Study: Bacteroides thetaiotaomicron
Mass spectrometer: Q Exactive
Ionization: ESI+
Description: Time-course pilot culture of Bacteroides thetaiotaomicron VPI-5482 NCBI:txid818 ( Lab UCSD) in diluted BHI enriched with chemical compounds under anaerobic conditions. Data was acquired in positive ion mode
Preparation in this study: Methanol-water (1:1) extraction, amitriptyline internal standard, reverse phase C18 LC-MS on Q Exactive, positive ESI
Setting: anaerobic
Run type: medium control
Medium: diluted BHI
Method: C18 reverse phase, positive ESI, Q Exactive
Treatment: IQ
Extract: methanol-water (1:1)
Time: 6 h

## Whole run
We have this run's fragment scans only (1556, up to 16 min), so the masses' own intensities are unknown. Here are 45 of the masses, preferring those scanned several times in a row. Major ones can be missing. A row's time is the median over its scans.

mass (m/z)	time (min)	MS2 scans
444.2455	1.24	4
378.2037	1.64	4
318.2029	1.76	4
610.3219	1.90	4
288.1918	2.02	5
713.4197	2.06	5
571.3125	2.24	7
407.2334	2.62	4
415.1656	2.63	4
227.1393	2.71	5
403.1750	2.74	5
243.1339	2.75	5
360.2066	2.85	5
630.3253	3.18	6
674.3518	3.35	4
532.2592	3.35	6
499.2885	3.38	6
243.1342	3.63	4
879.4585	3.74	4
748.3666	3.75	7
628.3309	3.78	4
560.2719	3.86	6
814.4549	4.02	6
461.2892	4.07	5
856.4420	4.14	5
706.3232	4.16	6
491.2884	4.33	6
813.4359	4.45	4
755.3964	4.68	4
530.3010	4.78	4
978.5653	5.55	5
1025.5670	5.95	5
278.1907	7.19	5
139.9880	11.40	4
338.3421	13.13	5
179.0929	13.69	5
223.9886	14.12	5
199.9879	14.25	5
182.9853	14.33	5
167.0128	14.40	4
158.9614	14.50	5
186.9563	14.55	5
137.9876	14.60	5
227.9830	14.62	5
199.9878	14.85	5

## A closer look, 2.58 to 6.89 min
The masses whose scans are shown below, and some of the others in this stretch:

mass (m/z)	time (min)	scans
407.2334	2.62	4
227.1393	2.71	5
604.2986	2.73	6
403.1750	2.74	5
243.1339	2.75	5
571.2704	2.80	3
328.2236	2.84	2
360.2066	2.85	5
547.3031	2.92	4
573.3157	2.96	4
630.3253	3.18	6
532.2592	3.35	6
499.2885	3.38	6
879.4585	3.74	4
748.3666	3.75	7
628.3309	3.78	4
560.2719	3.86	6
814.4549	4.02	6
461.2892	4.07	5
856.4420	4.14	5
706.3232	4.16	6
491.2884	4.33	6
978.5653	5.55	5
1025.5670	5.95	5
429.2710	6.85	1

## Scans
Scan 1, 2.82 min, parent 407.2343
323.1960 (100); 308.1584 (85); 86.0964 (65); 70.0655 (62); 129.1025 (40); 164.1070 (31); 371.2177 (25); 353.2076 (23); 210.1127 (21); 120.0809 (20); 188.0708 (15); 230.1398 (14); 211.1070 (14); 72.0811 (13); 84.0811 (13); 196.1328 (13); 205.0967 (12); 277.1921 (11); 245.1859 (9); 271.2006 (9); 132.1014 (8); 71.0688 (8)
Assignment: Fragments with one fitting formula: 164.1070 C10H14NO+, 129.1025 C6H13N2O+, 120.0809 C8H10N+, 86.0964 C5H12N+, 84.0811 C5H10N+, 72.0811 C4H10N+, 70.0655 C4H8N+. Possible markers: 120.0809 (phenylalanine immonium), 86.0964 (leucine or isoleucine immonium), 70.0655 (proline immonium).

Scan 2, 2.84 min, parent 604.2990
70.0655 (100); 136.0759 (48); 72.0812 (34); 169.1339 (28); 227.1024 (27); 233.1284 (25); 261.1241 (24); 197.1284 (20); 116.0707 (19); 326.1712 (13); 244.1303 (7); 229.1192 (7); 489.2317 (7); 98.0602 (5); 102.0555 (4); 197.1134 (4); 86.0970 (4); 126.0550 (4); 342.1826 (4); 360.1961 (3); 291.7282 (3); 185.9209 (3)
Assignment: [M+H]+ of C29H41N5O9; probably beta-casochemotide-1, CC(C)C(NC(=O)C1CCCN1C(=O)C(N)Cc1ccc(O)cc1)C(=O)NC(CCC(=O)O)C(=O)N1CCCC1C(=O)O or a near isomer. Class: Polypeptides.
Annotated peaks: 70.0655: C4H8N+ | 72.0812: C4H10N+ | 86.0970: C5H12N+ | 98.0602: C5H8NO+ | 102.0555: C4H8NO2+ | 116.0707: C5H10NO2+ | 126.0550: C6H8NO2+ | 136.0759: C8H10NO+ | 169.1339: C9H17N2O+ | 197.1134: C6H17N2O5+ | 197.1284: C10H17N2O2+ | 227.1024: C10H15N2O4+ | 229.1192: C10H17N2O4+ | 233.1284: C13H17N2O2+ | 244.1303: C10H18N3O4+ | 261.1241: C14H17N2O3+ | 326.1712: C15H24N3O5+ | 342.1826: C19H24N3O3+

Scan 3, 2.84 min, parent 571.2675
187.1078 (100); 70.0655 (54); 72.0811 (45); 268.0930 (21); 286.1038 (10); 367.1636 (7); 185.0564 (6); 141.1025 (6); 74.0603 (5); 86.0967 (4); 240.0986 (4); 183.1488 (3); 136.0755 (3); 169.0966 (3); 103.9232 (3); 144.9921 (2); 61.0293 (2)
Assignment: Fragments with one fitting formula: 141.1025 C7H13N2O+, 74.0603 C3H8NO+, 72.0811 C4H10N+, 70.0655 C4H8N+. Possible markers: 70.0655 (proline immonium).

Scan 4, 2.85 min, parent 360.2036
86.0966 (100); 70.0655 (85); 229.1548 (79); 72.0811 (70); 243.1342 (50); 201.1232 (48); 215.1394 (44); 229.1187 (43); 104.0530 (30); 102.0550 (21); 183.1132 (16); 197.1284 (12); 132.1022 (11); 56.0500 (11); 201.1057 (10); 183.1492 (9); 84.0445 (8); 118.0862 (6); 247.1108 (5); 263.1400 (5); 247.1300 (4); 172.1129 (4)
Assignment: Fragments with one fitting formula: 132.1022 C6H14NO2+, 118.0862 C5H12NO2+, 102.0550 C4H8NO2+, 86.0966 C5H12N+, 84.0445 C4H6NO+, 72.0811 C4H10N+, 70.0655 C4H8N+, 56.0500 C3H6N+. Possible markers: 86.0966 (leucine or isoleucine immonium), 70.0655 (proline immonium).

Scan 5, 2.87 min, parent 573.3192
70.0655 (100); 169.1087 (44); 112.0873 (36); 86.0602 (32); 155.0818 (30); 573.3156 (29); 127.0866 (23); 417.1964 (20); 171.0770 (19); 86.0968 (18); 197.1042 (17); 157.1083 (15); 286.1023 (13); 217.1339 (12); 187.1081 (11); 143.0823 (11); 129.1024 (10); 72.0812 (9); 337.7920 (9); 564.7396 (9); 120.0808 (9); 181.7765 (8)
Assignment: Fragments with one fitting formula: 171.0770 C7H11N2O3+, 169.1087 C7H13N4O+, 157.1083 C6H13N4O+, 155.0818 C7H11N2O2+, 129.1024 C6H13N2O+, 127.0866 C6H11N2O+, 120.0808 C8H10N+, 112.0873 C5H10N3+, 86.0968 C5H12N+, 86.0602 C4H8NO+, 72.0812 C4H10N+, 70.0655 C4H8N+. Possible markers: 86.0968 (leucine or isoleucine immonium), 70.0655 (proline immonium).

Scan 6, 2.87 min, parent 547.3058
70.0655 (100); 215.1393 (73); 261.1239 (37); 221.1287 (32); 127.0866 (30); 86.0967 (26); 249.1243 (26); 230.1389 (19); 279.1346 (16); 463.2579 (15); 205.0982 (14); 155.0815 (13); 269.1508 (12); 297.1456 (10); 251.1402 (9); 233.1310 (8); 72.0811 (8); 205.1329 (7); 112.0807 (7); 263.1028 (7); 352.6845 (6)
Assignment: Fragments with one fitting formula: 155.0815 C7H11N2O2+, 127.0866 C6H11N2O+, 86.0967 C5H12N+, 72.0811 C4H10N+, 70.0655 C4H8N+. Possible markers: 86.0967 (leucine or isoleucine immonium), 70.0655 (proline immonium). Tentative formulas, best first: C26H47N2O8S+, score 0.47.

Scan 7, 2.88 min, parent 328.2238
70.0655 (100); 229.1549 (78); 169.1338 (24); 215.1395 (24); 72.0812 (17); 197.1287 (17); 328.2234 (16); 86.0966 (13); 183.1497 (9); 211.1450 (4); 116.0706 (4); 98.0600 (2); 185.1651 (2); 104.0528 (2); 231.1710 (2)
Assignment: Tentatively Diprotin B, CC(C)CC(NC(=O)C1CCCN1C(=O)C(N)C(C)C)C(=O)O or a related isomer (C16H29N3O4, [M+H]+). Class: Carboxylic acids and derivatives.
Candidates for C16H29N3O4 [M+H]+, with the chance of each: Diprotin B, CC(C)CC(NC(=O)C1CCCN1C(=O)C(N)C(C)C)C(=O)O 0.30 | CCC(C)C(NC(=O)C1CCCN1C(=O)C(N)C(C)C)C(=O)O 0.11 | something else 0.59
Annotated peaks: 70.0655: C4H8N+ | 72.0812: C4H10N+ | 86.0966: C5H12N+ | 169.1338: C9H17N2O+ loss of C7H13NO3 | 183.1497: C10H19N2O+ loss of C6H11NO3 | 197.1287: C10H17N2O2+ loss of C6H13NO2 | 211.1450: C11H19N2O2+ loss of C5H11NO2 | 215.1395: C10H19N2O3+ loss of C6H11NO | 229.1549: C11H21N2O3+ loss of C5H9NO | 328.2234: precursor

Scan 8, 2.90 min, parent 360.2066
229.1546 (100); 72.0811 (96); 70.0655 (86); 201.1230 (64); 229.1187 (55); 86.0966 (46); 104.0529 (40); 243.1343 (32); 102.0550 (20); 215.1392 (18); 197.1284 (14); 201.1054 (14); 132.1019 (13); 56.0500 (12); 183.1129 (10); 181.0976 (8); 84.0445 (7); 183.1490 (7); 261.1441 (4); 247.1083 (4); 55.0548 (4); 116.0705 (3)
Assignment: Fragments with one fitting formula: 132.1019 C6H14NO2+, 102.0550 C4H8NO2+, 86.0966 C5H12N+, 84.0445 C4H6NO+, 72.0811 C4H10N+, 70.0655 C4H8N+, 56.0500 C3H6N+. Possible markers: 86.0966 (leucine or isoleucine immonium), 70.0655 (proline immonium).

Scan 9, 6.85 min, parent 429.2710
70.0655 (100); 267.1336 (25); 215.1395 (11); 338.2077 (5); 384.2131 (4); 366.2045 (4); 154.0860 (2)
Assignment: Best ion formula, uncertain: C20H37N4O6+. A better scan would help confirm this.
Annotated peaks: 70.0655: C4H8N+ | 215.1395: C10H19N2O3+ | 267.1336: C13H19N2O4+ loss of C7H18N2O2 | 338.2077: C17H28N3O4+ loss of C3H9NO2

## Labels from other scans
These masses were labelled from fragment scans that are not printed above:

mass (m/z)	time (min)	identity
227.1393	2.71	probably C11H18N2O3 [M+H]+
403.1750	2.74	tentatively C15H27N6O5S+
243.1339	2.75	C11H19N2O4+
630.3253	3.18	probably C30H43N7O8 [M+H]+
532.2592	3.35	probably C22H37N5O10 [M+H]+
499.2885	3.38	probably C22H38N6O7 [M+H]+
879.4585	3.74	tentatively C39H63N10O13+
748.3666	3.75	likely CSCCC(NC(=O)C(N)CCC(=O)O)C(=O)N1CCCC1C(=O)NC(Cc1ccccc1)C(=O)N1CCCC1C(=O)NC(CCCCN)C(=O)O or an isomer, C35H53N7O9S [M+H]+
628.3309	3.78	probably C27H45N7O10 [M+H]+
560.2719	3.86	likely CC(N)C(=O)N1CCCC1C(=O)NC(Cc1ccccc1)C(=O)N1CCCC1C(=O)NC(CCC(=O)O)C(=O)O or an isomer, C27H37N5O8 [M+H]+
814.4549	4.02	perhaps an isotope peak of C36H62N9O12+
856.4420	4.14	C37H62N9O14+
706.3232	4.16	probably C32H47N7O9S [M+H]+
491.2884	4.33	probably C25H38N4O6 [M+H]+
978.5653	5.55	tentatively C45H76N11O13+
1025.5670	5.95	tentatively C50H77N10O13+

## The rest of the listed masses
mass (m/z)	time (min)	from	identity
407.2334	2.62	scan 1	unknown
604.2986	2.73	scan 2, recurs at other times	likely beta-casochemotide-1 or an isomer, C29H41N5O9 [M+H]+ (perhaps background, or a peak's tail)
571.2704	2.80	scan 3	unknown
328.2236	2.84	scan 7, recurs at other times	tentatively Diprotin B or an isomer, C16H29N3O4 [M+H]+ (perhaps background, or a peak's tail)
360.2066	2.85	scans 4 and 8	unknown
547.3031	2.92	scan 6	unknown
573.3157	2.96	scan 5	unknown
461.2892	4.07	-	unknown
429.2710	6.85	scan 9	tentatively C20H37N4O6+